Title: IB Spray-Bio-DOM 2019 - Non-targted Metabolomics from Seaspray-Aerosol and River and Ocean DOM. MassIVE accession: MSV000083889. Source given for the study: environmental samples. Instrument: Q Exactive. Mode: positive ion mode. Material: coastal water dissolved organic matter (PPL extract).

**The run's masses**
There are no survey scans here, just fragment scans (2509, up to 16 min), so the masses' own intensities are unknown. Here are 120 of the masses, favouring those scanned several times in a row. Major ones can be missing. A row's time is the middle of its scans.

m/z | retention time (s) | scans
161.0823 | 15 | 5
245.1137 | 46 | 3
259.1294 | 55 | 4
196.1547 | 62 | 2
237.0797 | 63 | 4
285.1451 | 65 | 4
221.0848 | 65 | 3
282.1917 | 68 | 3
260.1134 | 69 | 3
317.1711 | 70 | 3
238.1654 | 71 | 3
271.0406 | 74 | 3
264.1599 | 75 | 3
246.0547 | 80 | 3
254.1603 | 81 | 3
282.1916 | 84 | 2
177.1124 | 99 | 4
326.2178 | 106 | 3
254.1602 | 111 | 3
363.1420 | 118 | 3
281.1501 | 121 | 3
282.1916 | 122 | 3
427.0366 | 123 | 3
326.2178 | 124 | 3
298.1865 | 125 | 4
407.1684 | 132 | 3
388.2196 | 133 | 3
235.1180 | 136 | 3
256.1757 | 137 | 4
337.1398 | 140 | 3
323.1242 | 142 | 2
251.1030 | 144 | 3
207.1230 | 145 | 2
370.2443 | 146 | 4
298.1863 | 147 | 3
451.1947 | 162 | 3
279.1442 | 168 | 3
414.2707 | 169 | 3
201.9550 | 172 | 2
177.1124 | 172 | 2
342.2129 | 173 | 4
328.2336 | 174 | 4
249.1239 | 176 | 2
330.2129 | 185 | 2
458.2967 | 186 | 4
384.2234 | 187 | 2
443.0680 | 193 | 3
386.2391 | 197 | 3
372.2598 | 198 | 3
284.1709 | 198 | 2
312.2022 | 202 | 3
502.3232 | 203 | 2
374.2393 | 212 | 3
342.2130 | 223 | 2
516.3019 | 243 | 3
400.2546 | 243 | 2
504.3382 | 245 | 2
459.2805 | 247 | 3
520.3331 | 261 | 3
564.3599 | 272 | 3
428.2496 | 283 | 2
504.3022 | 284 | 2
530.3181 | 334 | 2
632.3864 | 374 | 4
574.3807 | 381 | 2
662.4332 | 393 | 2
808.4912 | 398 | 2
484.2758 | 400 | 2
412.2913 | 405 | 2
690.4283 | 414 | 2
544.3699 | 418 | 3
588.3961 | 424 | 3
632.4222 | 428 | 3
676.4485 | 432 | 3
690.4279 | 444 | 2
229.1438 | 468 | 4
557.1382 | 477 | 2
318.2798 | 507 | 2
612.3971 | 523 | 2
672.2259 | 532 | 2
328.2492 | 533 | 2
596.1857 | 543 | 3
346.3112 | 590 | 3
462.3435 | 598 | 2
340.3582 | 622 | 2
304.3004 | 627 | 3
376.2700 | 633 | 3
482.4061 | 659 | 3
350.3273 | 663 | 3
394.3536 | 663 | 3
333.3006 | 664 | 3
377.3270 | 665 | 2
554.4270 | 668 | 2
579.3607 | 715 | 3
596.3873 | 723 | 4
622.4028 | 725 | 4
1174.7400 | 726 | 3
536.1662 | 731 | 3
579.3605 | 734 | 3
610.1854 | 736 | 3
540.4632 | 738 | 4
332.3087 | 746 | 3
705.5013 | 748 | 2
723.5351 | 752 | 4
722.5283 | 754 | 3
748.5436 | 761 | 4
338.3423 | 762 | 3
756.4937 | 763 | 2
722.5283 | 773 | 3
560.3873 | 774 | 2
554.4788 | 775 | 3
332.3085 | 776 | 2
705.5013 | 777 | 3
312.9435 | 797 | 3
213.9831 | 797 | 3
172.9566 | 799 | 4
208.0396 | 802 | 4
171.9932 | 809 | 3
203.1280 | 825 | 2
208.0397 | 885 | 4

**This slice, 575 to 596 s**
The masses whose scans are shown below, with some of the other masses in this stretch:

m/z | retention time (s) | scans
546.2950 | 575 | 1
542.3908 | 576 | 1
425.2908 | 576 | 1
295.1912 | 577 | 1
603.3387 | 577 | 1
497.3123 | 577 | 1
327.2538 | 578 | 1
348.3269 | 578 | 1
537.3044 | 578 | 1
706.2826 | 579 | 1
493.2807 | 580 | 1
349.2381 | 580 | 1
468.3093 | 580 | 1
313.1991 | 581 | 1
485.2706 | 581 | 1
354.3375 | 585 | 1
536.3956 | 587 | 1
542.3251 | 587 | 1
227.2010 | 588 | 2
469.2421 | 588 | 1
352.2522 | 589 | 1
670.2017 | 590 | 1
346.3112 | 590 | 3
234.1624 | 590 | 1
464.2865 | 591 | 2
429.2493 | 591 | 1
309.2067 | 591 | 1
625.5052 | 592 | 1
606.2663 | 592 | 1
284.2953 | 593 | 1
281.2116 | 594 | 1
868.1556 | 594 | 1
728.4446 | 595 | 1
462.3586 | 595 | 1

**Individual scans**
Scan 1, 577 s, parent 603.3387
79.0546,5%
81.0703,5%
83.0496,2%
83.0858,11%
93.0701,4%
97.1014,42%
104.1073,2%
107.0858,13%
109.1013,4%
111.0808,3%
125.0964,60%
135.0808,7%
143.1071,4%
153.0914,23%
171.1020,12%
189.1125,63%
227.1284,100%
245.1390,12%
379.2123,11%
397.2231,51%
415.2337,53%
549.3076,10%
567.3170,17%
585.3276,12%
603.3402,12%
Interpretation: Best ion formula, uncertain: C30H51O12+.
Assigned peaks:
  603.3402: C30H51O12+ (precursor)
  585.3276: C30H49O11+ (H2O lost)
  567.3170: C30H47O10+ (2 H2O lost)
  549.3076: C30H45O9+ (3 H2O lost)
  415.2337: C21H35O8+
  397.2231: C21H33O7+
  379.2123: C21H31O6+
  245.1390: C12H21O5+
  227.1284: C12H19O4+
  189.1125: C9H17O4+
  171.1020: C9H15O3+
  153.0914: C9H13O2+
  135.0808: C9H11O+
  125.0964: C8H13O+
  107.0858: C8H11+
  97.1014: C7H13+
  93.0701: C7H9+
  83.0858: C6H11+
  81.0703: C6H9+
  79.0546: C6H7+

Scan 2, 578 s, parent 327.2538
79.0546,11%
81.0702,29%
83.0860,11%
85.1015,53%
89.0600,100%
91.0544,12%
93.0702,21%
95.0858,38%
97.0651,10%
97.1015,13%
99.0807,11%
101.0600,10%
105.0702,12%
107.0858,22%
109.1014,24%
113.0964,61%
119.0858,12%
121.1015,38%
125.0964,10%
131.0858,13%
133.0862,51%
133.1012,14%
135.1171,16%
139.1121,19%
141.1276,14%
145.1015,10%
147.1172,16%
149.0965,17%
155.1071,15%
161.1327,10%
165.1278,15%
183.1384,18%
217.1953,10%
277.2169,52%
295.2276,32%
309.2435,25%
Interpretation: Likely formula C19H34O4 ([M+H]+, ion C19H35O4+). Class: Fatty Acyls.
Assigned peaks:
  309.2435: C19H33O3+ (H2O lost)
  295.2276: C18H31O3+ (CH4O lost)
  277.2169: C18H29O2+
  217.1953: C16H25+
  183.1384: C11H19O2+
  165.1278: C11H17O+
  161.1327: C12H17+
  155.1071: C9H15O2+
  149.0965: C10H13O+
  147.1172: C11H15+
  145.1015: C11H13+
  141.1276: C9H17O+
  139.1121: C9H15O+
  135.1171: C10H15+
  131.0858: C10H11+
  125.0964: C8H13O+
  121.1015: C9H13+
  119.0858: C9H11+
  113.0964: C7H13O+
  109.1014: C8H13+
  107.0858: C8H11+
  105.0702: C8H9+
  101.0600: C5H9O2+
  99.0807: C6H11O+
  97.1015: C7H13+
  97.0651: C6H9O+
  95.0858: C7H11+
  93.0702: C7H9+
  91.0544: C7H7+
  85.1015: C6H13+
  83.0860: C6H11+
  81.0702: C6H9+
  79.0546: C6H7+

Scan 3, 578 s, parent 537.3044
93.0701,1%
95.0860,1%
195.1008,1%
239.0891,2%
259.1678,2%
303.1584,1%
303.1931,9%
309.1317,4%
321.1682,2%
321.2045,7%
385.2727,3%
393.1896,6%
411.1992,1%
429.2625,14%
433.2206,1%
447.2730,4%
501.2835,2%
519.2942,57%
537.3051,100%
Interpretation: Likely formula C27H46O9 ([M+Na]+, ion C27H46NaO9+).
Assigned peaks:
  537.3051: C27H46NaO9+ (precursor)
  519.2942: C27H44NaO8+ (H2O lost)
  447.2730: C24H40NaO6+ (C3H6O3 lost)
  429.2625: C24H38NaO5+
  393.1896: C19H30NaO7+
  385.2727: C23H38NaO3+
  321.2045: C17H30NaO4+
  309.1317: C14H22NaO6+
  303.1931: C17H28NaO3+

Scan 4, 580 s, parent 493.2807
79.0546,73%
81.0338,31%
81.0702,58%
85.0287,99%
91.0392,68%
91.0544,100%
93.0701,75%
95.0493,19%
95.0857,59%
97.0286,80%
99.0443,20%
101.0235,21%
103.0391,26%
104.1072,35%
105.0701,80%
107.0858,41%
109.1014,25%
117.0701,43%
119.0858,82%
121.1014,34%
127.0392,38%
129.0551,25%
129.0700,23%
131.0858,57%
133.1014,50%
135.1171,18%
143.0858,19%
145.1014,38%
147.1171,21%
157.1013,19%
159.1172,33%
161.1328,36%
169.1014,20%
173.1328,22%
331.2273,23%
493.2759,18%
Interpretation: Ion formula C27H41O8+; adduct and structure open.
Assigned peaks:
  493.2759: C27H41O8+ (precursor)
  331.2273: C21H31O3+
  173.1328: C13H17+
  169.1014: C13H13+
  161.1328: C12H17+
  159.1172: C12H15+
  157.1013: C12H13+
  147.1171: C11H15+
  145.1014: C11H13+
  143.0858: C11H11+
  135.1171: C10H15+
  131.0858: C10H11+
  129.0700: C10H9+
  129.0551: C6H9O3+
  127.0392: C6H7O3+
  121.1014: C9H13+
  119.0858: C9H11+
  117.0701: C9H9+
  109.1014: C8H13+
  107.0858: C8H11+
  105.0701: C8H9+
  103.0391: C4H7O3+
  101.0235: C4H5O3+
  99.0443: C5H7O2+
  97.0286: C5H5O2+
  95.0857: C7H11+
  95.0493: C6H7O+
  93.0701: C7H9+
  91.0544: C7H7+
  91.0392: C3H7O3+
  85.0287: C4H5O2+
  81.0702: C6H9+
  81.0338: C5H5O+
  79.0546: C6H7+

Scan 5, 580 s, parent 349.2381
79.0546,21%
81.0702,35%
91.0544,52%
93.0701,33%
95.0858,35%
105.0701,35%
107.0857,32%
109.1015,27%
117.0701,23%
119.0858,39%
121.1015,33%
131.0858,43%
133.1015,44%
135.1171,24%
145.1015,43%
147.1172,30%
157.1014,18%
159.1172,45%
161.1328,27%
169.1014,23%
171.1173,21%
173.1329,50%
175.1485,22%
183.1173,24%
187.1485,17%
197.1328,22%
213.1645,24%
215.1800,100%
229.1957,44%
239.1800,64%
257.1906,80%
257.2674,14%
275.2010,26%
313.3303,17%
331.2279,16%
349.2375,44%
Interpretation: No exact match. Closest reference: Dihydrotestosterone, CC12CCC3C(CCC4CC(=O)CCC43C)C1CCC2O ([M+H]+ 291.2319), shifted by +58.0055 (+C2H2O2). Formula C21H32O4, [M+H]+. The formula is firmer than the structure.
Assigned peaks:
  349.2375: C21H33O4+ (precursor)
  331.2279: C21H31O3+ (H2O lost)
  229.1957: C17H25+
  215.1800: C16H23+
  213.1645: C16H21+
  187.1485: C14H19+
  175.1485: C13H19+
  173.1329: C13H17+
  171.1173: C13H15+
  161.1328: C12H17+
  159.1172: C12H15+
  157.1014: C12H13+
  147.1172: C11H15+
  145.1015: C11H13+
  135.1171: C10H15+
  131.0858: C10H11+
  121.1015: C9H13+
  119.0858: C9H11+
  117.0701: C9H9+
  109.1015: C8H13+
  107.0857: C8H11+
  105.0701: C8H9+
  95.0858: C7H11+
  93.0701: C7H9+
  91.0544: C7H7+
  81.0702: C6H9+
  79.0546: C6H7+

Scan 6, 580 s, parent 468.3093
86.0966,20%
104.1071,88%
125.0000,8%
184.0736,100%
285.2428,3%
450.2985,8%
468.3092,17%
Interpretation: Fragments are those of a lysophosphatidylcholine. Mass fits LPC 14:0, C22H46NO7P, as [M+H]+.
Assigned peaks:
  468.3092: C22H47NO7P+ (precursor)
  450.2985: C22H45NO6P+ (H2O lost)
  184.0736: C5H15NO4P+
  125.0000: C2H6O4P+
  104.1071: C5H14NO+
  86.0966: C5H12N+

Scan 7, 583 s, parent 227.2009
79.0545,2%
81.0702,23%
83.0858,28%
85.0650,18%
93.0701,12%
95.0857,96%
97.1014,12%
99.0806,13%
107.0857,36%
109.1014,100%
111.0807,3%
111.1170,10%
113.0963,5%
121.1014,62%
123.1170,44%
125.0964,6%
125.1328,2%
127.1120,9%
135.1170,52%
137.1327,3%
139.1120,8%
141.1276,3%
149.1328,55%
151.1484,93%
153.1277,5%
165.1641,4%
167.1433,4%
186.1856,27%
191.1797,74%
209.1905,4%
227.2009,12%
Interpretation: Ion formula C14H27O2+; adduct and structure open.
Assigned peaks:
  227.2009: C14H27O2+ (precursor)
  209.1905: C14H25O+ (H2O lost)
  191.1797: C14H23+ (2 H2O lost)
  165.1641: C12H21+ (C2H6O2 lost)
  153.1277: C10H17O+ (C4H10O lost)
  151.1484: C11H19+ (C3H8O2 lost)
  149.1328: C11H17+
  139.1120: C9H15O+ (C5H12O lost)
  127.1120: C8H15O+
  125.0964: C8H13O+
  123.1170: C9H15+
  121.1014: C9H13+
  113.0963: C7H13O+
  111.1170: C8H15+
  109.1014: C8H13+
  107.0857: C8H11+
  99.0806: C6H11O+
  97.1014: C7H13+
  95.0857: C7H11+
  93.0701: C7H9+
  85.0650: C5H9O+
  83.0858: C6H11+
  81.0702: C6H9+

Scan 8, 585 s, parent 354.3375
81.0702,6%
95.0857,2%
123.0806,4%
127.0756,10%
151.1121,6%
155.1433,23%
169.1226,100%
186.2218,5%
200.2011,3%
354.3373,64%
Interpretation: Ion formula C22H44NO2+; adduct and structure open.
Assigned peaks:
  354.3373: C22H44NO2+ (precursor)
  186.2218: C12H28N+
  169.1226: C10H17O2+
  155.1433: C10H19O+
  151.1121: C10H15O+
  127.0756: C7H11O2+
  81.0702: C6H9+

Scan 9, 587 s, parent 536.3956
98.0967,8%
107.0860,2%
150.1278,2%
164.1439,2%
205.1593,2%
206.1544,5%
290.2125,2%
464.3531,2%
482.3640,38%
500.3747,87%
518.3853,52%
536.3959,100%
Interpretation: Ion formula C31H54NO6+; adduct and structure open.
Assigned peaks:
  536.3959: C31H54NO6+ (precursor)
  518.3853: C31H52NO5+ (H2O lost)
  500.3747: C31H50NO4+ (2 H2O lost)
  482.3640: C31H48NO3+ (3 H2O lost)
  206.1544: C13H20NO+
  98.0967: C6H12N+

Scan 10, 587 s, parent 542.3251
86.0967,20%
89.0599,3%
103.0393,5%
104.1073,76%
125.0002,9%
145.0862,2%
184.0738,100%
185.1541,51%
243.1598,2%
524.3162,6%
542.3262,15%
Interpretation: [M+H]+ of LPC 20:5, C28H48NO7P (rule-based lipid annotation).
Assigned peaks:
  542.3262: C28H49NO7P+ (precursor)
  185.1541: C11H21O2+
  184.0738: C5H15NO4P+
  125.0002: C2H6O4P+
  104.1073: C5H14NO+
  103.0393: C4H7O3+
  86.0967: C5H12N+

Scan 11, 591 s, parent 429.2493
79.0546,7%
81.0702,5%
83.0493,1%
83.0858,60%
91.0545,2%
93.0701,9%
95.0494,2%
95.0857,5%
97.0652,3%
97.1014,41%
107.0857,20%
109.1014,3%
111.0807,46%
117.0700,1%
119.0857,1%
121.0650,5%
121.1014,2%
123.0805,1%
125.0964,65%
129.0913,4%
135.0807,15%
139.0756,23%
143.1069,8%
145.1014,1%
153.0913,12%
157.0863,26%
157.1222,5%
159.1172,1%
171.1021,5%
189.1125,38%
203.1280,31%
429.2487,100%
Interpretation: Best ion formula, uncertain: C22H37O8+.
Assigned peaks:
  429.2487: C22H37O8+ (precursor)
  203.1280: C10H19O4+
  189.1125: C9H17O4+
  171.1021: C9H15O3+
  157.1222: C9H17O2+
  157.0863: C8H13O3+
  153.0913: C9H13O2+
  143.1069: C8H15O2+
  139.0756: C8H11O2+
  135.0807: C9H11O+
  129.0913: C7H13O2+
  125.0964: C8H13O+
  121.0650: C8H9O+
  111.0807: C7H11O+
  109.1014: C8H13+
  107.0857: C8H11+
  97.1014: C7H13+
  95.0857: C7H11+
  93.0701: C7H9+
  83.0858: C6H11+
  81.0702: C6H9+
  79.0546: C6H7+

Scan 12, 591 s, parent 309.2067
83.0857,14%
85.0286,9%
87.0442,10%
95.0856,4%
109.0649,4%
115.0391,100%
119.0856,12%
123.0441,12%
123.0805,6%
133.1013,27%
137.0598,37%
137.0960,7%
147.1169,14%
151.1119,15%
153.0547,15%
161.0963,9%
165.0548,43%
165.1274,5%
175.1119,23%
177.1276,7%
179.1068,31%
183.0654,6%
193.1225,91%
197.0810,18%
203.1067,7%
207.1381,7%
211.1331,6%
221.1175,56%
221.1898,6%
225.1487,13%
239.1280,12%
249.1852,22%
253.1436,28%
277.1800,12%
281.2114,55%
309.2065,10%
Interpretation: Ion formula C18H29O4+; adduct and structure open.
Assigned peaks:
  309.2065: C18H29O4+ (precursor)
  281.2114: C17H29O3+ (CO lost)
  277.1800: C17H25O3+ (CH4O lost)
  253.1436: C14H21O4+ (C4H8 lost)
  249.1852: C16H25O2+ (C2H4O2 lost)
  239.1280: C13H19O4+ (C5H10 lost)
  225.1487: C13H21O3+ (C5H8O lost)
  221.1898: C15H25O+ (C3H4O3 lost)
  221.1175: C13H17O3+ (C5H12O lost)
  211.1331: C12H19O3+ (C6H10O lost)
  207.1381: C13H19O2+
  197.0810: C10H13O4+
  193.1225: C12H17O2+
  183.0654: C9H11O4+
  179.1068: C11H15O2+
  177.1276: C12H17O+
  175.1119: C12H15O+
  165.1274: C11H17O+
  165.0548: C9H9O3+
  161.0963: C11H13O+
  153.0547: C8H9O3+
  151.1119: C10H15O+
  147.1169: C11H15+
  137.0960: C9H13O+
  137.0598: C8H9O2+
  123.0805: C8H11O+
  123.0441: C7H7O2+
  119.0856: C9H11+
  115.0391: C5H7O3+
  109.0649: C7H9O+
  95.0856: C7H11+
  87.0442: C4H7O2+
  85.0286: C4H5O2+
  83.0857: C6H11+

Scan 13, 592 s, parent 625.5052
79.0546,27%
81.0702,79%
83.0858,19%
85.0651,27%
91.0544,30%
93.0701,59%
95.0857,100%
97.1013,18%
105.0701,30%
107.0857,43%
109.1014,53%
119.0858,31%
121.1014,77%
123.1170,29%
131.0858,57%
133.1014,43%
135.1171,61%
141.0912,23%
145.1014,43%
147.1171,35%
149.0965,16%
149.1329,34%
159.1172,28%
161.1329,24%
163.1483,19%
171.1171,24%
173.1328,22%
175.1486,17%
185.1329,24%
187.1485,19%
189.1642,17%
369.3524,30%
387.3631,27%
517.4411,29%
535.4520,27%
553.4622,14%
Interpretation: Best ion formula, uncertain: C37H69O7+.
Assigned peaks:
  553.4622: C37H61O3+
  535.4520: C37H59O2+
  387.3631: C27H47O+
  189.1642: C14H21+
  187.1485: C14H19+
  185.1329: C14H17+
  175.1486: C13H19+
  173.1328: C13H17+
  171.1171: C13H15+
  163.1483: C12H19+
  161.1329: C12H17+
  159.1172: C12H15+
  149.1329: C11H17+
  149.0965: C10H13O+
  147.1171: C11H15+
  145.1014: C11H13+
  141.0912: C8H13O2+
  135.1171: C10H15+
  131.0858: C10H11+
  123.1170: C9H15+
  121.1014: C9H13+
  119.0858: C9H11+
  109.1014: C8H13+
  107.0857: C8H11+
  105.0701: C8H9+
  97.1013: C7H13+
  95.0857: C7H11+
  93.0701: C7H9+
  91.0544: C7H7+
  85.0651: C5H9O+
  83.0858: C6H11+
  81.0702: C6H9+
  79.0546: C6H7+

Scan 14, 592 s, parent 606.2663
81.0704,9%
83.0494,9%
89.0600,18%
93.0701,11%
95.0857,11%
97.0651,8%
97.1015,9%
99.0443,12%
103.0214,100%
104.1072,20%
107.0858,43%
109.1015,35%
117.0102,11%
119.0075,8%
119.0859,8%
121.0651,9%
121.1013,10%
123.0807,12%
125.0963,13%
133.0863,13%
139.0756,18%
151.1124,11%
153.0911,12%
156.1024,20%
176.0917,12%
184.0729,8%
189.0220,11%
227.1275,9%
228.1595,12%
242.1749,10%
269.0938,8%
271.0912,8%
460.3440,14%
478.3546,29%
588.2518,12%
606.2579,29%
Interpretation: By mass alone: 156.1024 C8H14NO2+, 151.1124 C10H15O+, 139.0756 C8H11O2+, 125.0963 C8H13O+, 123.0807 C8H11O+, 121.1013 C9H13+, 121.0651 C8H9O+, 119.0859 C9H11+, 109.1015 C8H13+, 107.0858 C8H11+, 104.1072 C5H14NO+, 99.0443 C5H7O2+, 97.1015 C7H13+, 97.0651 C6H9O+, 95.0857 C7H11+, 93.0701 C7H9+, 89.0600 C4H9O2+, 83.0494 C5H7O+, 81.0704 C6H9+. Commonly read as 104.1072 (choline), 89.0600 (polyethylene glycol unit), though other structures fit. Formula candidates: C31H45NO7PS+, score 0.09.

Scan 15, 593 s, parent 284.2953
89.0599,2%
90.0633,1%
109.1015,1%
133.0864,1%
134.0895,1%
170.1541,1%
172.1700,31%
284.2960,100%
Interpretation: Likely formula C18H37NO ([M+H]+, ion C18H38NO+). Class: Fatty Acyls.
Assigned peaks:
  284.2960: C18H38NO+ (precursor)
  172.1700: C10H22NO+
  109.1015: C8H13+

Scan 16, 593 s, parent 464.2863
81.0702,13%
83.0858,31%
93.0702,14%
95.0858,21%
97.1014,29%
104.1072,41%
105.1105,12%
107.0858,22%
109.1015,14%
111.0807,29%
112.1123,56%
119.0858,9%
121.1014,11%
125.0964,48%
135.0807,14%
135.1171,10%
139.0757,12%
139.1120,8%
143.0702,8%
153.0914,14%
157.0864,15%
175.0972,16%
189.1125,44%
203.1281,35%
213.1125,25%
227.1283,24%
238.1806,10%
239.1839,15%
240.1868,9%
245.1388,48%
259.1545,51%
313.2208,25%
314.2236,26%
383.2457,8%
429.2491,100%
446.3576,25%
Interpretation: Ion formula C22H42NO9+; adduct and structure open.
Assigned peaks:
  429.2491: C22H37O8+ (H2O + NH3 lost)
  259.1545: C13H23O5+
  245.1388: C12H21O5+
  238.1806: C14H24NO2+
  227.1283: C12H19O4+
  213.1125: C11H17O4+
  203.1281: C10H19O4+
  189.1125: C9H17O4+
  175.0972: C8H15O4+
  157.0864: C8H13O3+
  153.0914: C9H13O2+
  143.0702: C7H11O3+
  139.1120: C9H15O+
  139.0757: C8H11O2+
  135.1171: C10H15+
  135.0807: C9H11O+
  125.0964: C8H13O+
  121.1014: C9H13+
  119.0858: C9H11+
  111.0807: C7H11O+
  109.1015: C8H13+
  107.0858: C8H11+
  97.1014: C7H13+
  95.0858: C7H11+
  93.0702: C7H9+
  83.0858: C6H11+
  81.0702: C6H9+

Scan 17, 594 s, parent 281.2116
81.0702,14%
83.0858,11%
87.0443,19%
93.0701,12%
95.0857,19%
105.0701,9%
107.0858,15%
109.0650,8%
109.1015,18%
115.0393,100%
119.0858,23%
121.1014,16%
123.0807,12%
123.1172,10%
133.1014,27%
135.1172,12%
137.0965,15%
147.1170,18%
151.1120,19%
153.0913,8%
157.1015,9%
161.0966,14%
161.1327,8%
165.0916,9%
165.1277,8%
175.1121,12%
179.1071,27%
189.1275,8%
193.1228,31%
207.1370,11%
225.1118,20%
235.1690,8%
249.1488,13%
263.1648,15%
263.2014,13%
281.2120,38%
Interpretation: Ion formula C17H29O3+; adduct and structure open.
Assigned peaks:
  281.2120: C17H29O3+ (precursor)
  263.2014: C17H27O2+ (H2O lost)
  235.1690: C15H23O2+ (C2H6O lost)
  193.1228: C12H17O2+ (C5H12O lost)
  179.1071: C11H15O2+
  165.1277: C11H17O+
  165.0916: C10H13O2+
  161.1327: C12H17+
  153.0913: C9H13O2+
  151.1120: C10H15O+
  147.1170: C11H15+
  137.0965: C9H13O+
  135.1172: C10H15+
  123.1172: C9H15+
  123.0807: C8H11O+
  121.1014: C9H13+
  119.0858: C9H11+
  115.0393: C5H7O3+
  109.1015: C8H13+
  109.0650: C7H9O+
  107.0858: C8H11+
  105.0701: C8H9+
  95.0857: C7H11+
  93.0701: C7H9+
  87.0443: C4H7O2+
  83.0858: C6H11+
  81.0702: C6H9+

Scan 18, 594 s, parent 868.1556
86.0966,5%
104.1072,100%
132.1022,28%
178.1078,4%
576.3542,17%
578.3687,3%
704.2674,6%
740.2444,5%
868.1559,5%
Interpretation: By mass alone: 132.1022 C6H14NO2+, 104.1072 C5H14NO+. Commonly read as 104.1072 (choline), though other structures fit.

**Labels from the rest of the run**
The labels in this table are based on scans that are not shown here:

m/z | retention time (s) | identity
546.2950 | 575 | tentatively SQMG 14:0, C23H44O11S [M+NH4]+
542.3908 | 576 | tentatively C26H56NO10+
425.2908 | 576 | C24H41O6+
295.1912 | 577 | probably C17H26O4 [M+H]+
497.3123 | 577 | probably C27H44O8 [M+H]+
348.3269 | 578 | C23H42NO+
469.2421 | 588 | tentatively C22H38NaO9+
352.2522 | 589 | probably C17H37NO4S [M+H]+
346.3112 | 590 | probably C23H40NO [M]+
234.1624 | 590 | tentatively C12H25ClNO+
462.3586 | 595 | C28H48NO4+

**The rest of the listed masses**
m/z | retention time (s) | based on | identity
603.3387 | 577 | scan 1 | tentatively C30H51O12+
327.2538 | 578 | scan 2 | probably C19H34O4 [M+H]+
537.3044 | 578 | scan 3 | probably C27H46O9 [M+Na]+
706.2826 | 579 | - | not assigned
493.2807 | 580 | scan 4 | C27H41O8+
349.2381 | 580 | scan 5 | probably C21H32O4 [M+H]+
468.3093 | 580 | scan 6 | LPC 14:0, C22H46NO7P [M+H]+
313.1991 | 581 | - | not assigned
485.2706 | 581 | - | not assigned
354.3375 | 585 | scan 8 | C22H44NO2+
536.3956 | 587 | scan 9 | C31H54NO6+
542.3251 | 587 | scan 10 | LPC 20:5, C28H48NO7P [M+H]+
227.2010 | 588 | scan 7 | C14H27O2+
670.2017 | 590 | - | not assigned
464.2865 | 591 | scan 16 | C22H42NO9+
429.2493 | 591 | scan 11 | tentatively C22H37O8+
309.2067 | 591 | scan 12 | C18H29O4+
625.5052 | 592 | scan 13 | tentatively C37H69O7+
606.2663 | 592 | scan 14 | not assigned
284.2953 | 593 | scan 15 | probably C18H37NO [M+H]+
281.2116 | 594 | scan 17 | C17H29O3+
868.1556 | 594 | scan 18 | not assigned
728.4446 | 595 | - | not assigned